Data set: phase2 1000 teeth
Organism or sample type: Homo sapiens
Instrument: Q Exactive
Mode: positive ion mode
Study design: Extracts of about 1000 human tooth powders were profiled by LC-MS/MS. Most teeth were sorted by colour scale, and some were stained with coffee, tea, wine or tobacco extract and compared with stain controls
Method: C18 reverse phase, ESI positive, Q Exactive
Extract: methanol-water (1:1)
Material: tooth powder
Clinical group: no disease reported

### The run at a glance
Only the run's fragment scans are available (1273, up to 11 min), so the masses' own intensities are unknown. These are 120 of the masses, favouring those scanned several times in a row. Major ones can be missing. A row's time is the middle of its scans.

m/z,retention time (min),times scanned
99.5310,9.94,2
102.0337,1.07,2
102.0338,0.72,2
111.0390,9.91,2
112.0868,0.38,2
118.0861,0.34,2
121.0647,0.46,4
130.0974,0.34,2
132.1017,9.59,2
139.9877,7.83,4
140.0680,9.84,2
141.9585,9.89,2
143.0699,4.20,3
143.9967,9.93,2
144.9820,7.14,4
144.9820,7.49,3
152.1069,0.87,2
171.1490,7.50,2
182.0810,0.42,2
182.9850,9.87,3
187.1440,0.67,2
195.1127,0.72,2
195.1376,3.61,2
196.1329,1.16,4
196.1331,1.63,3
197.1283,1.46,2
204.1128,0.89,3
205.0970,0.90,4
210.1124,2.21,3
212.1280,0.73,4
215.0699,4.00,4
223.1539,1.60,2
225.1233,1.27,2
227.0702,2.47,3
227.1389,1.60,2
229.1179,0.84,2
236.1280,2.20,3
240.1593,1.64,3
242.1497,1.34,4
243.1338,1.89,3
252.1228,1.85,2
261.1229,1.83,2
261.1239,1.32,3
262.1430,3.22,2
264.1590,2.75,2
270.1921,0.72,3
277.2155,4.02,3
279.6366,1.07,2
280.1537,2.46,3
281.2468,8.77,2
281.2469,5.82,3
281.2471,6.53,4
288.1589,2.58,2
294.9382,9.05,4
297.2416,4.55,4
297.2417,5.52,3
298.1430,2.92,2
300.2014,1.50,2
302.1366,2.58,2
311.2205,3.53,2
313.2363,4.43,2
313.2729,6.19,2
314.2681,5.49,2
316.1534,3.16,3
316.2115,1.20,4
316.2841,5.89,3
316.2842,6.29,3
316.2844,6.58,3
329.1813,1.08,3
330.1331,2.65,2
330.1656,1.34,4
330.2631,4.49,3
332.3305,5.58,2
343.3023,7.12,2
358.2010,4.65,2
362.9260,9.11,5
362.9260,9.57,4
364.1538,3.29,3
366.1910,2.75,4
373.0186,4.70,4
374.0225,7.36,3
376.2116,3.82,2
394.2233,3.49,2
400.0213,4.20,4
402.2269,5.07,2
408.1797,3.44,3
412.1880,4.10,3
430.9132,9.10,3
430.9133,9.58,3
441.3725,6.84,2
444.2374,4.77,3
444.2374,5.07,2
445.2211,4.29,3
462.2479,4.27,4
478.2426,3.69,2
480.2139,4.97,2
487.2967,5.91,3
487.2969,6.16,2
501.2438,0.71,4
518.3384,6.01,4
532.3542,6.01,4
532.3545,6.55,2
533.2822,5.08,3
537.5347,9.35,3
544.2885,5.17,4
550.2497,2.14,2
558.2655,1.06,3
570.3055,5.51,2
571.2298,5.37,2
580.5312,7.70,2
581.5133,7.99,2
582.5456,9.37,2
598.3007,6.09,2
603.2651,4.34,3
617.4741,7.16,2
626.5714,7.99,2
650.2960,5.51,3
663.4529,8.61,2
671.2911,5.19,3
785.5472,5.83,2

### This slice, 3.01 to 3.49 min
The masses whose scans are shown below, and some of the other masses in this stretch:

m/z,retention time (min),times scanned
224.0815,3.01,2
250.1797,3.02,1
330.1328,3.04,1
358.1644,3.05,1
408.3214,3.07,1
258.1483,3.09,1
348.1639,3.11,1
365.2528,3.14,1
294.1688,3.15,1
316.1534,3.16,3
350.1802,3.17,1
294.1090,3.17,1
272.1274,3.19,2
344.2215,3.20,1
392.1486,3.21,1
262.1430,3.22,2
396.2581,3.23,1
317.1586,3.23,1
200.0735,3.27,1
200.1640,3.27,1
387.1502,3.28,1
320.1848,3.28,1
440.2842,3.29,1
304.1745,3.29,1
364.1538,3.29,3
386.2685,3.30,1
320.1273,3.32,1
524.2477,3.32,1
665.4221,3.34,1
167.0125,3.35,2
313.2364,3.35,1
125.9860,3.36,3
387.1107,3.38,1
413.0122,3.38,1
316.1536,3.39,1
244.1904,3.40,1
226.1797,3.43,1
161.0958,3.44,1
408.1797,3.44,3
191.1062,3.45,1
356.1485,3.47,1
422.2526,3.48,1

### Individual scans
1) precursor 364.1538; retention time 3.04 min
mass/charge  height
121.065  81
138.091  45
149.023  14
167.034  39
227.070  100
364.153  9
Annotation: The ion is C22H22NO4+. (p = 0.95). Class: Benzene and substituted derivatives.
Peak assignments:
  364.153 C22H22NO4+ (precursor)
  227.070 C14H11O3+
  167.034 C8H7O4+
  149.023 C8H5O3+
  138.091 C8H12NO+
  121.065 C8H9O+

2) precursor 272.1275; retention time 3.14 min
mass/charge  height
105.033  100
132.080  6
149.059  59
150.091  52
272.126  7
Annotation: C16H18NO3+; most likely C16H17NO3 as [M+H]+. No structure assigned. (p = 0.99). Class: Benzene and substituted derivatives.
Peak assignments:
  272.126 C16H18NO3+ (precursor)
  150.091 C9H12NO+
  149.059 C9H9O2+
  132.080 C9H10N+
  105.033 C7H5O+

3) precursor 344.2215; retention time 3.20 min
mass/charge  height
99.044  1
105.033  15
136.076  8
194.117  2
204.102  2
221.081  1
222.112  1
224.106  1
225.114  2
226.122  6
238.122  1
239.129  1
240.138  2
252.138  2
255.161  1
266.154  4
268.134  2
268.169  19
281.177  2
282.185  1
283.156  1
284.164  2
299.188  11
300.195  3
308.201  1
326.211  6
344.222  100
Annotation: C21H30NO3+; most likely C21H29NO3 as [M+H]+. No structure assigned. (p = 0.95).
Peak assignments:
  344.222 C21H30NO3+ (precursor)
  326.211 C21H28NO2+ (loss of H2O)
  300.195 C19H26NO2+ (loss of C2H4O)
  299.188 C19H25NO2+•
  284.164 C18H22NO2+ (loss of C3H8O)
  282.185 C19H24NO+ (loss of C2H6O2)
  281.177 C19H23NO+•
  268.169 C18H22NO+ (loss of C3H8O2)
  266.154 C18H20NO+
  240.138 C16H18NO+
  226.122 C15H16NO+
  204.102 C12H14NO2+
  194.117 C11H16NO2+
  136.076 C8H10NO+
  105.033 C7H5O+

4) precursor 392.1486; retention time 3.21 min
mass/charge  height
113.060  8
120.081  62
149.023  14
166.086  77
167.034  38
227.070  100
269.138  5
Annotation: Best ion formula, uncertain: C23H22NO5+. (p = 0.74).
Peak assignments:
  227.070 C14H11O3+
  167.034 C8H7O4+
  166.086 C9H12NO2+
  149.023 C8H5O3+
  120.081 C8H10N+
  113.060 C6H9O2+

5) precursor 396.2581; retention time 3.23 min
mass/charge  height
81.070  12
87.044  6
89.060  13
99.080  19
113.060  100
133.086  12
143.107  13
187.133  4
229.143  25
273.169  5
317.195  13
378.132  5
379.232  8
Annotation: Best ion formula, uncertain: C18H38NO8+. (p = 0.65).
Peak assignments:
  379.232 C18H35O8+ (loss of NH3)
  317.195 C16H29O6+
  187.133 C10H19O3+
  143.107 C8H15O2+
  133.086 C6H13O3+
  113.060 C6H9O2+
  99.080 C6H11O+
  89.060 C4H9O2+
  87.044 C4H7O2+
  81.070 C6H9+

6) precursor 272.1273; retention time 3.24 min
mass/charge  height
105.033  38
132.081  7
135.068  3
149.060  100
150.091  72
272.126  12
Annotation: C16H18NO3+; most likely C16H17NO3 as [M+H]+. No structure assigned. (p = 0.99). Class: Benzene and substituted derivatives.
Peak assignments:
  272.126 C16H18NO3+ (precursor)
  150.091 C9H12NO+
  149.060 C9H9O2+
  132.081 C9H10N+
  105.033 C7H5O+

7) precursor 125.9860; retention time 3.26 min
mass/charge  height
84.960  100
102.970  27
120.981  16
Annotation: Probably not a sample metabolite as such: calcium adduct ion, CaC3H4NO2+. (p = 0.65)

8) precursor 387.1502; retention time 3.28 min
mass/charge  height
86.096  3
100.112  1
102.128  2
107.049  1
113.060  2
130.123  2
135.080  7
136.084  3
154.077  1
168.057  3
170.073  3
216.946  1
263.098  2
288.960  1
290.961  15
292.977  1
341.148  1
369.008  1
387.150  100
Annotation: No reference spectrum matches. No confident formula. Low-mass fragments fit 130.123 C7H16NO+, 113.060 C6H9O2+, 102.128 C6H16N+, 100.112 C6H14N+, 86.096 C5H12N+. Often a marker: 86.096 (leucine or isoleucine immonium); isomers are possible.

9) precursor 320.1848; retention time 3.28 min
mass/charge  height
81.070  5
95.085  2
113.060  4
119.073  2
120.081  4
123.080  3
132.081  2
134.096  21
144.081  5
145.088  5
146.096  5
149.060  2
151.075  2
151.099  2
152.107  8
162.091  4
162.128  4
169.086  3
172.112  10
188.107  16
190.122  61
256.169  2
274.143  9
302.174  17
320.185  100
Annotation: The ion is C18H26NO4+. (p = 0.98).
Peak assignments:
  320.185 C18H26NO4+ (precursor)
  302.174 C18H24NO3+ (loss of H2O)
  274.143 C16H20NO3+ (loss of C2H6O)
  190.122 C12H16NO+
  188.107 C12H14NO+
  172.112 C12H14N+
  169.086 C9H13O3+
  162.128 C11H16N+
  162.091 C10H12NO+
  152.107 C9H14NO+
  146.096 C10H12N+
  144.081 C10H10N+
  134.096 C9H12N+
  123.080 C8H11O+
  120.081 C8H10N+
  113.060 C6H9O2+
  81.070 C6H9+

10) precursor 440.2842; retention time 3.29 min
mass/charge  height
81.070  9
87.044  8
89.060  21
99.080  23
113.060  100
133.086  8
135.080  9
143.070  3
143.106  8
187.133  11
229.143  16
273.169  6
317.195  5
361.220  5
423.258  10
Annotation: Best ion formula, uncertain: C20H42NO9+. (p = 0.56).
Peak assignments:
  423.258 C20H39O9+ (loss of NH3)
  361.220 C18H33O7+
  229.143 C12H21O4+
  187.133 C10H19O3+
  143.106 C8H15O2+
  135.080 C9H11O+
  133.086 C6H13O3+
  113.060 C6H9O2+
  99.080 C6H11O+
  89.060 C4H9O2+
  87.044 C4H7O2+
  81.070 C6H9+

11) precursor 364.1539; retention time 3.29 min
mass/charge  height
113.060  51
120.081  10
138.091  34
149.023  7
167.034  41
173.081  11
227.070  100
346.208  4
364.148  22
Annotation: The ion is C22H22NO4+. (p = 0.95). Class: Benzene and substituted derivatives.
Peak assignments:
  227.070 C14H11O3+
  173.081 C8H13O4+
  167.034 C8H7O4+
  149.023 C8H5O3+
  138.091 C8H12NO+
  120.081 C8H10N+
  113.060 C6H9O2+

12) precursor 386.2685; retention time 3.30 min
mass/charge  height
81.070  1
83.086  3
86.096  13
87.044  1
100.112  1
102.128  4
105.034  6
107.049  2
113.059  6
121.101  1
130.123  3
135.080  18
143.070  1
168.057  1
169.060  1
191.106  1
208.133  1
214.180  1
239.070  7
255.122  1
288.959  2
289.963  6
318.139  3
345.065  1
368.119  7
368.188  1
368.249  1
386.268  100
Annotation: Best ion formula, uncertain: C24H36NO3+. (p = 0.66).
Candidates, with the chance of each:
  CCN(CC)CC#CC(C)(C)OC(=O)C(O)(c1ccccc1)C1CCCCC1 as [M+H]+, p=0.46
  CC[N+](CC)(CC)C(C)CC(O)(c1ccccc1)c1cc(OC)ccc1OC as [M]+, p=0.03
  none of these, p=0.51
Peak assignments:
  386.268 C24H36NO3+ (precursor)
  214.180 C12H24NO2+
  208.133 C12H18NO2+
  191.106 C12H15O2+
  143.070 C7H11O3+
  135.080 C9H11O+
  130.123 C7H16NO+
  113.059 C6H9O2+
  107.049 C7H7O+
  105.034 C7H5O+
  102.128 C6H16N+
  100.112 C6H14N+
  87.044 C4H7O2+
  86.096 C5H12N+
  83.086 C6H11+
  81.070 C6H9+

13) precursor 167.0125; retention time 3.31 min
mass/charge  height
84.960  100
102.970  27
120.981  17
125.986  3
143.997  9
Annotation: Reads as inorganic or metal-containing ion. (p = 0.80)

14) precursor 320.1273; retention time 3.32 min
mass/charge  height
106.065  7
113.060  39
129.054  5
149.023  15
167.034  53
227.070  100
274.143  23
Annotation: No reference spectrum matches. Tentative formulas, best first: C12H22N3O5S+ 0.25. Low-mass fragments fit 113.060 C6H9O2+, 106.065 C7H8N+.

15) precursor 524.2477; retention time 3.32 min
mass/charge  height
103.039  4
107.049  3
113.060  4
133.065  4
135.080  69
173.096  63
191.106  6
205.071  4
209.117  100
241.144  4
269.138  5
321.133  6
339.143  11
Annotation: C26H38NO10+; most likely C26H34O10 as [M+NH4]+. No structure assigned. (p = 0.97). Class: Benzene and substituted derivatives.
Peak assignments:
  339.143 C17H23O7+
  321.133 C17H21O6+
  269.138 C14H21O5+
  241.144 C13H21O4+
  209.117 C12H17O3+
  191.106 C12H15O2+
  173.096 C12H13O+
  135.080 C9H11O+

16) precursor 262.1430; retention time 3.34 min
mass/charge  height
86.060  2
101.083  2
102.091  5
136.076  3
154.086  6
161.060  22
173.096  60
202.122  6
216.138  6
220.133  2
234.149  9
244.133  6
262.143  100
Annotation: C15H20NO3+; most likely C15H19NO3 as [M+H]+. No structure assigned. (p = 0.94).
Peak assignments:
  262.143 C15H20NO3+ (precursor)
  244.133 C15H18NO2+ (loss of H2O)
  234.149 C14H20NO2+ (loss of CO)
  216.138 C14H18NO+ (loss of CH2O2)
  202.122 C13H16NO+ (loss of C2H4O2)
  173.096 C12H13O+ (loss of C3H7NO2)
  161.060 C10H9O2+
  154.086 C8H12NO2+
  136.076 C8H10NO+
  102.091 C5H12NO+

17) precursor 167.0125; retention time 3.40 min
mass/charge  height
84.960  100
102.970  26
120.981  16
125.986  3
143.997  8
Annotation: Reads as inorganic or metal-containing ion. (p = 0.80)

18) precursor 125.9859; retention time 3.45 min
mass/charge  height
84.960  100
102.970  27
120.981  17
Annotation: Probably not a sample metabolite as such: calcium adduct ion, CaC3H4NO2+. (p = 0.65)

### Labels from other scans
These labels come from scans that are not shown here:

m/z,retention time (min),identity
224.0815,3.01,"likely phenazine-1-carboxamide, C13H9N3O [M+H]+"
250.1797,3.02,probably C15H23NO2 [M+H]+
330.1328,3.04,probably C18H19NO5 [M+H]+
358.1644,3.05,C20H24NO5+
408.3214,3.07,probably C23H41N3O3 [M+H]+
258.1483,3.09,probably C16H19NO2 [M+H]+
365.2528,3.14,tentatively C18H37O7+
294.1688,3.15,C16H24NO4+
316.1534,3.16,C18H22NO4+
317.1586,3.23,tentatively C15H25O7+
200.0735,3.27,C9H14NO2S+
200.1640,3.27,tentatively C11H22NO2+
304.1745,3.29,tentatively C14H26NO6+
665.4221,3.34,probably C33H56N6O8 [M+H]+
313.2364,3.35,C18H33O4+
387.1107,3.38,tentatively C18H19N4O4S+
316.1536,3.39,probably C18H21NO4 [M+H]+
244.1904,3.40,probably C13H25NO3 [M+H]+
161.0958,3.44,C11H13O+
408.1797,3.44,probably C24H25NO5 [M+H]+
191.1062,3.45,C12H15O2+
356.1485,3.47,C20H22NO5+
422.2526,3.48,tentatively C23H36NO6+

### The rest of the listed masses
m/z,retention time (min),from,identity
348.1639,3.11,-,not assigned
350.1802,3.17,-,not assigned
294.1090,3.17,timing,probably [M+Na]+ of the molecule that gives 272.1274 (C16H17NO3)
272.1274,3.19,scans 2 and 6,probably C16H17NO3 [M+H]+
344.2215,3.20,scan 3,probably C21H29NO3 [M+H]+
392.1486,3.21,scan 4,tentatively C23H22NO5+
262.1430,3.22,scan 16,probably C15H19NO3 [M+H]+
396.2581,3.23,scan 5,tentatively C18H38NO8+
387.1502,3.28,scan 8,not assigned
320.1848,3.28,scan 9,C18H26NO4+
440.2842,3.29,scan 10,tentatively C20H42NO9+
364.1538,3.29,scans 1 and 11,C22H22NO4+
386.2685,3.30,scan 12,tentatively C24H36NO3+
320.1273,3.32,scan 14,not assigned
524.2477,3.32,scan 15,probably C26H34O10 [M+NH4]+
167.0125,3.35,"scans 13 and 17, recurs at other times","probably an inorganic or metal-containing ion (perhaps background, or a peak's tail)"
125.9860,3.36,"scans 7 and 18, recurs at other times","probably a calcium adduct ion (perhaps background, or a peak's tail)"
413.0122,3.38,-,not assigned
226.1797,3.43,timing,probably [M+H-H2O]+ of the molecule that gives 244.1904 (C13H25NO3)

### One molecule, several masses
- At 3.19 min, 2 masses probably come from one molecule, C16H17NO3: 272.1274 [M+H]+ and 294.1090 [M+Na]+.
- At 3.40 min, 2 masses probably come from one molecule, C13H25NO3: 244.1904 [M+H]+ and 226.1797 [M+H-H2O]+.